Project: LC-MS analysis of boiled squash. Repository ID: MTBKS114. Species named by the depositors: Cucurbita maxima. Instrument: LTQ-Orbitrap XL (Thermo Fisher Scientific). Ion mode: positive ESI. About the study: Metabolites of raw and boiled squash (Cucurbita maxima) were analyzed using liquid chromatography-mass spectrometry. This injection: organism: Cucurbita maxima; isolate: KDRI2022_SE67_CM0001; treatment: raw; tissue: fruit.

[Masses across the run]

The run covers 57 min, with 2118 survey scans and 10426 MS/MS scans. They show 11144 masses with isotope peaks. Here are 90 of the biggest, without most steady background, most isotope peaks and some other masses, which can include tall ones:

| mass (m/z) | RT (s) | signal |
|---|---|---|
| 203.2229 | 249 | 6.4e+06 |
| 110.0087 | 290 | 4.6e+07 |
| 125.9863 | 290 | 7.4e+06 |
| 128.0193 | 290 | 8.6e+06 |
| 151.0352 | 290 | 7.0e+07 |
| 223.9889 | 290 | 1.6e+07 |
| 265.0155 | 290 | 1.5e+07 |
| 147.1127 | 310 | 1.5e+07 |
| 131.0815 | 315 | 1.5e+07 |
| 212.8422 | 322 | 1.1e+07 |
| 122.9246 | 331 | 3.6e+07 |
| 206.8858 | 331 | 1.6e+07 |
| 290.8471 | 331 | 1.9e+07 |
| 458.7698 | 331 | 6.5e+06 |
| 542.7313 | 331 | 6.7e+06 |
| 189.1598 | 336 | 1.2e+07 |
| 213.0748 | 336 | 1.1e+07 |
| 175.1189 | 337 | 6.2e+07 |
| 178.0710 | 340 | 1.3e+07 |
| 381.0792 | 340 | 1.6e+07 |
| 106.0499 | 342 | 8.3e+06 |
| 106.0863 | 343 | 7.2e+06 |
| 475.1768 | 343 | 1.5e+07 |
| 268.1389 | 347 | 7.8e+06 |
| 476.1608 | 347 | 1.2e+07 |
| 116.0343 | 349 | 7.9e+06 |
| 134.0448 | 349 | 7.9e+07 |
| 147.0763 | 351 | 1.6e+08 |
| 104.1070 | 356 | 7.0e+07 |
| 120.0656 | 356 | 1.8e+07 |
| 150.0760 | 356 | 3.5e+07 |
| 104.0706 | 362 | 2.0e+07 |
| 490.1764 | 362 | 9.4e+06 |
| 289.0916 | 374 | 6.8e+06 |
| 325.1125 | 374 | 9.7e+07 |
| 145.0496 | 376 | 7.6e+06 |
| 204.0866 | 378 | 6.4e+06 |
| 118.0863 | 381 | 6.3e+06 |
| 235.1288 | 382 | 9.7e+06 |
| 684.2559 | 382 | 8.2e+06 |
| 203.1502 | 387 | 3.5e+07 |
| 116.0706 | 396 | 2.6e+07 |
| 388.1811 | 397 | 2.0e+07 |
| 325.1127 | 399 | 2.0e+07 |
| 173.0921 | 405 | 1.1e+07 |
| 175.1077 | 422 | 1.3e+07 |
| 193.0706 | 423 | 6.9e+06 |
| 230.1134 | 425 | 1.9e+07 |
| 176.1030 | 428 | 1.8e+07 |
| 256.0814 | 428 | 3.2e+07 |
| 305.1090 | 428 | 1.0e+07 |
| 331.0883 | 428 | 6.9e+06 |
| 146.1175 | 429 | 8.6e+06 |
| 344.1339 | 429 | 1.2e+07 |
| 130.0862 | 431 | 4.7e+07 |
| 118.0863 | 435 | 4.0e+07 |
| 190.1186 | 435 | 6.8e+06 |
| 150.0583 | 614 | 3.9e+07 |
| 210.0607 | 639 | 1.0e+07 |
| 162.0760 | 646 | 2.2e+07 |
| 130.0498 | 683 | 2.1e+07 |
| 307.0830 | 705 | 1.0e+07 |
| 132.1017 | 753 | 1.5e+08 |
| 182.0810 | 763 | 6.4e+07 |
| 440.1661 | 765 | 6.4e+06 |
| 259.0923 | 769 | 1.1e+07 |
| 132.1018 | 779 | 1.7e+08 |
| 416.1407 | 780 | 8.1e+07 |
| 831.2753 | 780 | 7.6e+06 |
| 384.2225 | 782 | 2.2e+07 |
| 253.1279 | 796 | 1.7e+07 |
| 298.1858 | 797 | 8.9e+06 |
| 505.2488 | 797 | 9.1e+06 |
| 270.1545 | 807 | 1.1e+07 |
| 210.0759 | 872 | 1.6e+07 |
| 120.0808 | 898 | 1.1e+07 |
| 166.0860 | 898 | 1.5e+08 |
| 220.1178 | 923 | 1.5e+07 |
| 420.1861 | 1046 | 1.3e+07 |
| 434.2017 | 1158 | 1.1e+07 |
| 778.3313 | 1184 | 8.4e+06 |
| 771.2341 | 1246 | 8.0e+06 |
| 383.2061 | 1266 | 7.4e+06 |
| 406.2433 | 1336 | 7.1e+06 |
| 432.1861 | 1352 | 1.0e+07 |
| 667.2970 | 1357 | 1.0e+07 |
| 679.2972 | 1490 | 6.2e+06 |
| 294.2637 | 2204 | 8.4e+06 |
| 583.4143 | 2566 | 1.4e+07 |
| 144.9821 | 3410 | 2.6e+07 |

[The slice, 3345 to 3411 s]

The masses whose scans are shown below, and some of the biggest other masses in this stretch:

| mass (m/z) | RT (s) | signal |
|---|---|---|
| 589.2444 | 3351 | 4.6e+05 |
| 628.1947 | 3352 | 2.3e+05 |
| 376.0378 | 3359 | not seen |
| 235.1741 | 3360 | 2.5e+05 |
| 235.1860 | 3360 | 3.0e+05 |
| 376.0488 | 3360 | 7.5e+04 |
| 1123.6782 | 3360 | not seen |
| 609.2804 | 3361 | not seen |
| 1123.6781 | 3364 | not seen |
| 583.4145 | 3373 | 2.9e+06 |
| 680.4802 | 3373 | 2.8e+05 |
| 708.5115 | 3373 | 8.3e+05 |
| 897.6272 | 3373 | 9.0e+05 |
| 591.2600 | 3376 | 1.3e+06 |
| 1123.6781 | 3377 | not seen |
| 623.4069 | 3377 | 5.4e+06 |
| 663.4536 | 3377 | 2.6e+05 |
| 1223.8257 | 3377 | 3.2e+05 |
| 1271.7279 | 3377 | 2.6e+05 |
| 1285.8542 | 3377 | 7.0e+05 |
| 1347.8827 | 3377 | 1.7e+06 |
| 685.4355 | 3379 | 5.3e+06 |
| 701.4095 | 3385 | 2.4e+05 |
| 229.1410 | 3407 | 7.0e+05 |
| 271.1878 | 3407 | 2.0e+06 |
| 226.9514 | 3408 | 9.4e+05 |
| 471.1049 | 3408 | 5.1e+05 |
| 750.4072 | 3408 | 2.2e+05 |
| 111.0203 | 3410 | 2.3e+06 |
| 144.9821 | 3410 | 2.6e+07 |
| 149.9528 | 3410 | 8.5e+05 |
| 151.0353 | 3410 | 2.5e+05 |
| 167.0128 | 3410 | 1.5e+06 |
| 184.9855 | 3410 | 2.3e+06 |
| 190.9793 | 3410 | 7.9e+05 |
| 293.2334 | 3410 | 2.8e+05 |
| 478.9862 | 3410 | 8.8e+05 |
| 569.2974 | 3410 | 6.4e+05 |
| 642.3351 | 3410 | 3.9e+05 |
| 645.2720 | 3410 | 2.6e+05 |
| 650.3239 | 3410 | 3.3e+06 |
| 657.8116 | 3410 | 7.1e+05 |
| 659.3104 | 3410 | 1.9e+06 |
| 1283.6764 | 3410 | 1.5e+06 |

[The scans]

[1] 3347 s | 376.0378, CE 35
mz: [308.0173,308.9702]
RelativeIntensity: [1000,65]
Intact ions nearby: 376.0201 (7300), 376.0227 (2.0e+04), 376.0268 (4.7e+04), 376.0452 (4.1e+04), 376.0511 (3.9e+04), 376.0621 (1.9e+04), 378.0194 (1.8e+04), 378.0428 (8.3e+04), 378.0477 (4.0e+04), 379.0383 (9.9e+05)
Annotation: Likely inorganic or metal-containing ion. A better scan would help confirm this.

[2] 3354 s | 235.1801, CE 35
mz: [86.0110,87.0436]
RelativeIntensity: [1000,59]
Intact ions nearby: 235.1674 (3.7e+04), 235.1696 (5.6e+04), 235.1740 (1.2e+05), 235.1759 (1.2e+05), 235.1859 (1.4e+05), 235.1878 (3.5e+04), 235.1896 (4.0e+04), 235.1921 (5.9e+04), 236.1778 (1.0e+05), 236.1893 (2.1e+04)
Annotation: Best ion formula, uncertain: C14H23N2O+. Some main peaks are unassigned, so the spectrum may be mixed.

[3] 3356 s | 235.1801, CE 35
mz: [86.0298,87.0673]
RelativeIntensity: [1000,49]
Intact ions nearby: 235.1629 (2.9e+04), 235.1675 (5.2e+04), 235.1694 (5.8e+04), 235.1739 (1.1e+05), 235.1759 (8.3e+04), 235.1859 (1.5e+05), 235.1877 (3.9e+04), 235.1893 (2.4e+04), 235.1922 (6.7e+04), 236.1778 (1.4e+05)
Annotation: Best ion formula, uncertain: C14H23N2O+. Some main peaks are unassigned, so the spectrum may be mixed.

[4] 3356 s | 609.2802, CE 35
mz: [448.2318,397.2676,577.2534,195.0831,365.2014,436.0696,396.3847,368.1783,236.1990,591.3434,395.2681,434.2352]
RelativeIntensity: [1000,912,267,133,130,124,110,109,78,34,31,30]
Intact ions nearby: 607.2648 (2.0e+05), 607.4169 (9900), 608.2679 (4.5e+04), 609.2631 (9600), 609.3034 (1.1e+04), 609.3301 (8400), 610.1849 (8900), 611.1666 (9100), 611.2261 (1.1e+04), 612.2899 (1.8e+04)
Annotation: Tentatively Reserpine, COC(=O)C1C2CC3c4[nH]c5cc(OC)ccc5c4CCN3CC2CC(OC(=O)c2cc(OC)c(OC)c(OC)c2)C1OC (C33H40N2O9, [M+H]+). A better scan would help confirm this.
Structure candidates for C33H40N2O9 [M+H]+, most likely first: Reserpine, COC(=O)C1C2CC3c4[nH]c5cc(OC)ccc5c4CCN3CC2CC(OC(=O)c2cc(OC)c(OC)c(OC)c2)C1OC, p=0.51; Methoserpidine, COC(=O)C1C2CC3c4[nH]c5ccc(OC)cc5c4CCN3CC2CC(OC(=O)c2cc(OC)c(OC)c(OC)c2)C1OC, p=0.20; other, p=0.29
Peaks: 236.1990: C15H26NO+; 365.2014: C26H25N2+; 448.2318: C24H34NO7+ (loss of C9H7NO2); 577.2534: C32H37N2O8+ (loss of CH4O)

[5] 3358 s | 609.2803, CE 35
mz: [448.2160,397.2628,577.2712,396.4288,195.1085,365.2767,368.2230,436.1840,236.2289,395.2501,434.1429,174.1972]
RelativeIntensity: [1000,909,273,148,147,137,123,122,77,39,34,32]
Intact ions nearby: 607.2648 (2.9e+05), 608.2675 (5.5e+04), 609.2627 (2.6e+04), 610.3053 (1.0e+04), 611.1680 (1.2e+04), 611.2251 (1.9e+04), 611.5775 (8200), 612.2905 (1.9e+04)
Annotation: Tentatively Reserpine, COC(=O)C1C2CC3c4[nH]c5cc(OC)ccc5c4CCN3CC2CC(OC(=O)c2cc(OC)c(OC)c(OC)c2)C1OC (C33H40N2O9, [M+H]+). A better scan would help confirm this.
Structure candidates for C33H40N2O9 [M+H]+, most likely first: Reserpine, COC(=O)C1C2CC3c4[nH]c5cc(OC)ccc5c4CCN3CC2CC(OC(=O)c2cc(OC)c(OC)c(OC)c2)C1OC, p=0.56; Methoserpidine, COC(=O)C1C2CC3c4[nH]c5ccc(OC)cc5c4CCN3CC2CC(OC(=O)c2cc(OC)c(OC)c(OC)c2)C1OC, p=0.05; other, p=0.39
Peaks: 368.2230: C23H30NO3+; 397.2628: C28H33N2+

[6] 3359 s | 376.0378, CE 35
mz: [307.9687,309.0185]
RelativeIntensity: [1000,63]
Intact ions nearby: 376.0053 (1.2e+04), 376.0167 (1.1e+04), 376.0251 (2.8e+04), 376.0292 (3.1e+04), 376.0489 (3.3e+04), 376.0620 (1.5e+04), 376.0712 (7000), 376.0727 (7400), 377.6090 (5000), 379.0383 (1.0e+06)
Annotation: Likely inorganic or metal-containing ion. A better scan would help confirm this.

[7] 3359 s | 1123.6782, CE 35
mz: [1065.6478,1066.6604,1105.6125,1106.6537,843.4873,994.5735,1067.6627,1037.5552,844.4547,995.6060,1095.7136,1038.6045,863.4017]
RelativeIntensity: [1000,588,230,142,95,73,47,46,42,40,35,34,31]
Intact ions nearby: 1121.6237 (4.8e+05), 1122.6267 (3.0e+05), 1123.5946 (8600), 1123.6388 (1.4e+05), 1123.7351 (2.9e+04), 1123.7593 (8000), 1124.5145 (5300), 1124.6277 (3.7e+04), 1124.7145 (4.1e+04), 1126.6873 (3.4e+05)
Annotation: Best ion formula, uncertain: C60H92N8NaO11+.

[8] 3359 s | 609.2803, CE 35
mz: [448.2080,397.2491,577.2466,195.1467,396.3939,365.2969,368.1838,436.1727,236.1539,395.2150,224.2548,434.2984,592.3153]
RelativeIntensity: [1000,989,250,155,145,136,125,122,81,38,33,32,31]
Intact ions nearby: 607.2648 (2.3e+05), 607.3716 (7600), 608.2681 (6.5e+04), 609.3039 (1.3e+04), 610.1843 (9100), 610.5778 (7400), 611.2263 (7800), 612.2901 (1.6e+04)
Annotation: Likely formula C33H40N2O9 ([M+H]+, ion C33H41N2O9+). A better scan would help confirm this.
Peaks: 365.2969: C25H37N2+; 368.1838: C22H26NO4+

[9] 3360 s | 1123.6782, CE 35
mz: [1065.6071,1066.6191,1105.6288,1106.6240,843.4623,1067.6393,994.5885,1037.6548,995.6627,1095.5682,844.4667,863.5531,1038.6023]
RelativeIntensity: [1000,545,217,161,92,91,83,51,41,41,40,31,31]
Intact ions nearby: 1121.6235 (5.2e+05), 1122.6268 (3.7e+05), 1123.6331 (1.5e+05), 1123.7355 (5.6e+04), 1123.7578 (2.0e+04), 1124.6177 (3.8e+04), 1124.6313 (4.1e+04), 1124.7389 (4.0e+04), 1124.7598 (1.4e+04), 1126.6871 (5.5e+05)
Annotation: [M+Na]+ of C60H92N8O11; a weak lead is Aureobasidin A, CCC(C)C1NC(=O)C2CCCN2C(=O)C(Cc2ccccc2)N(C)C(=O)C(Cc2ccccc2)NC(=O)C(C(C)C)N(C)C(=O)C(C(C)CC)OC(=O)C(C(C)(C)O)N(C)C(=O)C(CC(C)C)NC(=O)C(C(C)C)N(C)C1=O or something close to it. A better scan would help confirm this.
Peaks: 1065.6071: C56H82N8NaO11+ (loss of C4H10); 1066.6191: C57H85N7NaO11+ (loss of C3H7N)

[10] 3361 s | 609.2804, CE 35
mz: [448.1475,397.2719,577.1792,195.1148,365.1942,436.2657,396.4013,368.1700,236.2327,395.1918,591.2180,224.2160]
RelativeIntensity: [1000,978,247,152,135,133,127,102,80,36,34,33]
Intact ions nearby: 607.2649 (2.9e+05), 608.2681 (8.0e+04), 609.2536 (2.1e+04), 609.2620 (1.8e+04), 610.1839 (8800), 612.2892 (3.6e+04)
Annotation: Tentatively Reserpine, COC(=O)C1C2CC3c4[nH]c5cc(OC)ccc5c4CCN3CC2CC(OC(=O)c2cc(OC)c(OC)c(OC)c2)C1OC (C33H40N2O9, [M+H]+). A better scan would help confirm this.
Structure candidates for C33H40N2O9 [M+H]+, most likely first: Reserpine, COC(=O)C1C2CC3c4[nH]c5cc(OC)ccc5c4CCN3CC2CC(OC(=O)c2cc(OC)c(OC)c(OC)c2)C1OC, p=0.57; Methoserpidine, COC(=O)C1C2CC3c4[nH]c5ccc(OC)cc5c4CCN3CC2CC(OC(=O)c2cc(OC)c(OC)c(OC)c2)C1OC, p=0.05; other, p=0.38
Peaks: 368.1700: C18H26NO7+

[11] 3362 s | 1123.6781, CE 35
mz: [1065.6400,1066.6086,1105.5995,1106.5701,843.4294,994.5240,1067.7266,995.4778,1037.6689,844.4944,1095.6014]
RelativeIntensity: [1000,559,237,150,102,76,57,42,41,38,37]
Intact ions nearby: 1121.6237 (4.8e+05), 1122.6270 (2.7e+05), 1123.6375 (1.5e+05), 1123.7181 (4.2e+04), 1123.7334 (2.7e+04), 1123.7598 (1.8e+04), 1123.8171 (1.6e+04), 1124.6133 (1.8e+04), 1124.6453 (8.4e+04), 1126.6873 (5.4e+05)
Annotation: Best ion formula, uncertain: C60H92N8NaO11+. A better scan would help confirm this.

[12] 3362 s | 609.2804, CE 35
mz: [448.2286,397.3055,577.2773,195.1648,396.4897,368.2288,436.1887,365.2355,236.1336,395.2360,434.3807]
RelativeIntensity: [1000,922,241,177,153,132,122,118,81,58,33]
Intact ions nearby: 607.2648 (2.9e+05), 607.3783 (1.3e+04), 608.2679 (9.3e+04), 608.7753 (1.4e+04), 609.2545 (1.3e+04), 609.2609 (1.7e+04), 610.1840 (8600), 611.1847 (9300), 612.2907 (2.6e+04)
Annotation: The ion is C33H41N2O9+. A better scan would help confirm this. Some main peaks are unassigned, so the spectrum may be mixed.

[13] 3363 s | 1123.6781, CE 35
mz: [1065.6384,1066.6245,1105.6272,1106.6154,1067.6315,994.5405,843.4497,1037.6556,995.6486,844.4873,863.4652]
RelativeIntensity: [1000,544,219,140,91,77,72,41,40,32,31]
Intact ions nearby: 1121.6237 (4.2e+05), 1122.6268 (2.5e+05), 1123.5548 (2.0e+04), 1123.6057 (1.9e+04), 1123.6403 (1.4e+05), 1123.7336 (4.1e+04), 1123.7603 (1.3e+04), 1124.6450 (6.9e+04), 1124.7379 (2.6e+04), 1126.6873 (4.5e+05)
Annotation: Best ion formula, uncertain: C60H92N8NaO11+.

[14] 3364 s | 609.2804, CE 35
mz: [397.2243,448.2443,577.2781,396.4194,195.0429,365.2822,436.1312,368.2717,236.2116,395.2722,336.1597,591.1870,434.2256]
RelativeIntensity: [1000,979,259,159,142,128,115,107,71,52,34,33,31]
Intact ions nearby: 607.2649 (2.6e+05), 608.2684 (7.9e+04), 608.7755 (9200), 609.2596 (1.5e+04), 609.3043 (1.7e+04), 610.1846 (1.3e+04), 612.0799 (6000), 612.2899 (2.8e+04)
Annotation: Tentatively Reserpine, COC(=O)C1C2CC3c4[nH]c5cc(OC)ccc5c4CCN3CC2CC(OC(=O)c2cc(OC)c(OC)c(OC)c2)C1OC (C33H40N2O9, [M+H]+). A better scan would help confirm this.
Structure candidates for C33H40N2O9 [M+H]+, most likely first: Reserpine, COC(=O)C1C2CC3c4[nH]c5cc(OC)ccc5c4CCN3CC2CC(OC(=O)c2cc(OC)c(OC)c(OC)c2)C1OC, p=0.50; Methoserpidine, COC(=O)C1C2CC3c4[nH]c5ccc(OC)cc5c4CCN3CC2CC(OC(=O)c2cc(OC)c(OC)c(OC)c2)C1OC, p=0.20; other, p=0.30
Peaks: 195.0429: C13H7O2+

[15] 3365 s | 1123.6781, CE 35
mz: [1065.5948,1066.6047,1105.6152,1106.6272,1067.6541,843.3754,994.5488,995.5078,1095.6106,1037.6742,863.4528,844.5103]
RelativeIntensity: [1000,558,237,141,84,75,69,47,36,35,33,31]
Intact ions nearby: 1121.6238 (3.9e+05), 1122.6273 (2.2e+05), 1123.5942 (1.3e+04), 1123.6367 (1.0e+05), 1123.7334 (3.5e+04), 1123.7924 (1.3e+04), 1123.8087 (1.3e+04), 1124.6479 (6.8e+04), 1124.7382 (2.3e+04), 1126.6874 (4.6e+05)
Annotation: [M+Na]+ of C60H92N8O11; a weak lead is Aureobasidin A, CCC(C)C1NC(=O)C2CCCN2C(=O)C(Cc2ccccc2)N(C)C(=O)C(Cc2ccccc2)NC(=O)C(C(C)C)N(C)C(=O)C(C(C)CC)OC(=O)C(C(C)(C)O)N(C)C(=O)C(CC(C)C)NC(=O)C(C(C)C)N(C)C1=O or something close to it. A better scan would help confirm this.
Peaks: 994.5488: C54H77N5NaO11+ (loss of C6H15N3); 1065.5948: C56H82N8NaO11+ (loss of C4H10)

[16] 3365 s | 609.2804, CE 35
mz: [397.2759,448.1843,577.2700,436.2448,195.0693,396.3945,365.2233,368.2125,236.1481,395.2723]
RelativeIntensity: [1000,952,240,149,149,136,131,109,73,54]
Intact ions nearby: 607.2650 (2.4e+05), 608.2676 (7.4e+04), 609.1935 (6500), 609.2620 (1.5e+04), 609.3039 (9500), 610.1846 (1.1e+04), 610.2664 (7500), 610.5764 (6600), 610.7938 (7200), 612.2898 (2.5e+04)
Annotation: Tentatively Reserpine, COC(=O)C1C2CC3c4[nH]c5cc(OC)ccc5c4CCN3CC2CC(OC(=O)c2cc(OC)c(OC)c(OC)c2)C1OC (C33H40N2O9, [M+H]+). A better scan would help confirm this.
Structure candidates for C33H40N2O9 [M+H]+, most likely first: Reserpine, COC(=O)C1C2CC3c4[nH]c5cc(OC)ccc5c4CCN3CC2CC(OC(=O)c2cc(OC)c(OC)c(OC)c2)C1OC, p=0.58; Methoserpidine, COC(=O)C1C2CC3c4[nH]c5ccc(OC)cc5c4CCN3CC2CC(OC(=O)c2cc(OC)c(OC)c(OC)c2)C1OC, p=0.05; other, p=0.37
Peaks: 236.1481: C10H22NO5+; 397.2759: C26H37O3+

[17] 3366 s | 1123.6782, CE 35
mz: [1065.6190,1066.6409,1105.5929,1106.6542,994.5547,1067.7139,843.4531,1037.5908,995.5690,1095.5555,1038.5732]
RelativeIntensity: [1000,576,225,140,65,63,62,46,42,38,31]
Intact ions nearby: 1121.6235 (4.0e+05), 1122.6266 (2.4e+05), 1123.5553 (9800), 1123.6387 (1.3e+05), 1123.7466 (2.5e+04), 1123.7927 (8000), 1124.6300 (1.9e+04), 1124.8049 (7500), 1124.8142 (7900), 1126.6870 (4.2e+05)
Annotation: [M+Na]+ of C60H92N8O11; a weak lead is Aureobasidin A, CCC(C)C1NC(=O)C2CCCN2C(=O)C(Cc2ccccc2)N(C)C(=O)C(Cc2ccccc2)NC(=O)C(C(C)C)N(C)C(=O)C(C(C)CC)OC(=O)C(C(C)(C)O)N(C)C(=O)C(CC(C)C)NC(=O)C(C(C)C)N(C)C1=O or something close to it.
Peaks: 1037.5908: C56H82N6NaO11+ (loss of C4H10N2); 1065.6190: C58H86N6NaO11+ (loss of C2H6N2); 1066.6409: C59H89N5NaO11+ (loss of CH3N3); 1106.6542: C60H89N7NaO11+ (loss of NH3)

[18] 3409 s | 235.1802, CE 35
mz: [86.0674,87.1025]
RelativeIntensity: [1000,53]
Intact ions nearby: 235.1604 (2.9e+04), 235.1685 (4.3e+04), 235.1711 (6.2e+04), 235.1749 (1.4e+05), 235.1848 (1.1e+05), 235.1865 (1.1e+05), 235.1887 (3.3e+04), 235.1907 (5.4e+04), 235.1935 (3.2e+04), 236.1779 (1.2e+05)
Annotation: Best ion formula, uncertain: C14H23N2O+. Some main peaks are unassigned, so the spectrum may be mixed.

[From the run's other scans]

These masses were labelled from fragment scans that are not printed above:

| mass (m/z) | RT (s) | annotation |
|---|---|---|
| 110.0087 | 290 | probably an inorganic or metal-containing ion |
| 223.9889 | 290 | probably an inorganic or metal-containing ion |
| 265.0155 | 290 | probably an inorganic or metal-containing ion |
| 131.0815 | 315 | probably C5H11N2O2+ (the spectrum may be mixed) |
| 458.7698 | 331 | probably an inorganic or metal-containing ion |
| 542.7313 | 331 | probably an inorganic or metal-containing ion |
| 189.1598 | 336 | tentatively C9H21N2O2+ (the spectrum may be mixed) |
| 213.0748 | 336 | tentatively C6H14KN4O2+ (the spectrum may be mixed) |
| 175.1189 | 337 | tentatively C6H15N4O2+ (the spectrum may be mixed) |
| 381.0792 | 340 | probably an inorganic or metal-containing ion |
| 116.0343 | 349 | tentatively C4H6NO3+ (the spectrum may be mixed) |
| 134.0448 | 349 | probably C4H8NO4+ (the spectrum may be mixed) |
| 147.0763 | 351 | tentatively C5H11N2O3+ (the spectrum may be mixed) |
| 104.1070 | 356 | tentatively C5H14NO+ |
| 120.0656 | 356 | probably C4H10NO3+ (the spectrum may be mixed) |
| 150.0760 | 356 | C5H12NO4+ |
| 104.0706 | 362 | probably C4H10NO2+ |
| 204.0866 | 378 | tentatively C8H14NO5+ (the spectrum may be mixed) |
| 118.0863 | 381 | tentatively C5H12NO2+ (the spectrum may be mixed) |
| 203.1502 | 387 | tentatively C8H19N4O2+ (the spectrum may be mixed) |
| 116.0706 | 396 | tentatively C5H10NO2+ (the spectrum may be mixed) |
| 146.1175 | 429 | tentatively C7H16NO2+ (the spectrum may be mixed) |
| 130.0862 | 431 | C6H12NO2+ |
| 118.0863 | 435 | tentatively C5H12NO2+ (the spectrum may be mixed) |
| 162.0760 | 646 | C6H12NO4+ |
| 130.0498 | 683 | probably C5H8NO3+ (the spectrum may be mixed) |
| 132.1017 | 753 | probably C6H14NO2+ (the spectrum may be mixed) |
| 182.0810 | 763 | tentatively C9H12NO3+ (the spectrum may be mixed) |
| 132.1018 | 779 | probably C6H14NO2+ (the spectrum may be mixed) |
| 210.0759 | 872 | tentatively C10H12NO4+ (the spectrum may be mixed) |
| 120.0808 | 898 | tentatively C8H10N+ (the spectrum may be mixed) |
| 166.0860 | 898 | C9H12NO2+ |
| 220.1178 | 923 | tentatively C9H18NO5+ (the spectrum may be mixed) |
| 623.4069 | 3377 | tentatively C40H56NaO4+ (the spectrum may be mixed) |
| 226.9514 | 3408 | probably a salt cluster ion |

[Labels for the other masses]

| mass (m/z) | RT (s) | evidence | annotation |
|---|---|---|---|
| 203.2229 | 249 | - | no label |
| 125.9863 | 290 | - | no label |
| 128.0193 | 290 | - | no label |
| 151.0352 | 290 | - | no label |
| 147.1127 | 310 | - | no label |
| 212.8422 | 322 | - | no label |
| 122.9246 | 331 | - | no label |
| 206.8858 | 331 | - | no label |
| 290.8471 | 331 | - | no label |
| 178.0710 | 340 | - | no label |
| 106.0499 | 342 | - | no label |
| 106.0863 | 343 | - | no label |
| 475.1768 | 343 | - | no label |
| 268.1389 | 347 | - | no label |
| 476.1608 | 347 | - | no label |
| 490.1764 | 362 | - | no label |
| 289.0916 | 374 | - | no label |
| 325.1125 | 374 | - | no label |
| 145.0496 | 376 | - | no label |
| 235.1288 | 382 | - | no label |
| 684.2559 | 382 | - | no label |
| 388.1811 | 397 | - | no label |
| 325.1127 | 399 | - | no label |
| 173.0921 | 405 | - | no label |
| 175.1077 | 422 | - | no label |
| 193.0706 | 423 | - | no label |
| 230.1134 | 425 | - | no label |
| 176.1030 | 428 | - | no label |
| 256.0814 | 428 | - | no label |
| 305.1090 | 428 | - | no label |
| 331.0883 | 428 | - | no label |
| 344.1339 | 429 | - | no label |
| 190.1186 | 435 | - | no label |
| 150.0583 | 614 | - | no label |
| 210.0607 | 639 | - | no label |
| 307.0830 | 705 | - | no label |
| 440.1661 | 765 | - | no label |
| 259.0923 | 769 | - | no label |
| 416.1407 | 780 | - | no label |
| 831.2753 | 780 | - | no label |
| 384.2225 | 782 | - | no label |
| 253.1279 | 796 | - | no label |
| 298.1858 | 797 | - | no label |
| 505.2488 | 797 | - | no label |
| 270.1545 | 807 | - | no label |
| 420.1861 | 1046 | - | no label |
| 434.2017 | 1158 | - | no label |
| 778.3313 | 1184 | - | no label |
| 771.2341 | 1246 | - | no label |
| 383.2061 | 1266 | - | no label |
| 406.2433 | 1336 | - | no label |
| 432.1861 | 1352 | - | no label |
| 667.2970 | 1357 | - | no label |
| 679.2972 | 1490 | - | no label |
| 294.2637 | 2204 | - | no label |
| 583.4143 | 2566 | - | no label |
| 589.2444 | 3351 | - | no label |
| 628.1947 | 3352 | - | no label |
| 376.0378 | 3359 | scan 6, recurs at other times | probably an inorganic or metal-containing ion (not in the survey scan, so doubtful) (perhaps background, or a peak's tail) |
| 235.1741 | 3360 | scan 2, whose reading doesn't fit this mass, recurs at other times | no label (perhaps background, or a peak's tail) |
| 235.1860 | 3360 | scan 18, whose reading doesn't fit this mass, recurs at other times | no label (perhaps background, or a peak's tail) |
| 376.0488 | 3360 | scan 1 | probably an inorganic or metal-containing ion |
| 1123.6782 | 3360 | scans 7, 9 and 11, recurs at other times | tentatively Aureobasidin A or an isomer, C60H92N8O11 [M+Na]+ (not in the survey scan, so doubtful) (perhaps background, or a peak's tail) |
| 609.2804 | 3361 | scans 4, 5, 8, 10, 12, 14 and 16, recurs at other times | tentatively Reserpine, C33H40N2O9 [M+H]+, often an added standard (not in the survey scan, so doubtful) (perhaps background, or a peak's tail) |
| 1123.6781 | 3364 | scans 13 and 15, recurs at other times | tentatively Aureobasidin A or an isomer, C60H92N8O11 [M+Na]+ (not in the survey scan, so doubtful) (perhaps background, or a peak's tail) |
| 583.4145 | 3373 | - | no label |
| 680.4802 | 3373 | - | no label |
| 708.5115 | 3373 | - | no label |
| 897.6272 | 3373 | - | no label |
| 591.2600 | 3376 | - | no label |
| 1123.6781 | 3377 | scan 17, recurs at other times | tentatively Aureobasidin A or an isomer, C60H92N8O11 [M+Na]+ (not in the survey scan, so doubtful) (perhaps background, or a peak's tail) |
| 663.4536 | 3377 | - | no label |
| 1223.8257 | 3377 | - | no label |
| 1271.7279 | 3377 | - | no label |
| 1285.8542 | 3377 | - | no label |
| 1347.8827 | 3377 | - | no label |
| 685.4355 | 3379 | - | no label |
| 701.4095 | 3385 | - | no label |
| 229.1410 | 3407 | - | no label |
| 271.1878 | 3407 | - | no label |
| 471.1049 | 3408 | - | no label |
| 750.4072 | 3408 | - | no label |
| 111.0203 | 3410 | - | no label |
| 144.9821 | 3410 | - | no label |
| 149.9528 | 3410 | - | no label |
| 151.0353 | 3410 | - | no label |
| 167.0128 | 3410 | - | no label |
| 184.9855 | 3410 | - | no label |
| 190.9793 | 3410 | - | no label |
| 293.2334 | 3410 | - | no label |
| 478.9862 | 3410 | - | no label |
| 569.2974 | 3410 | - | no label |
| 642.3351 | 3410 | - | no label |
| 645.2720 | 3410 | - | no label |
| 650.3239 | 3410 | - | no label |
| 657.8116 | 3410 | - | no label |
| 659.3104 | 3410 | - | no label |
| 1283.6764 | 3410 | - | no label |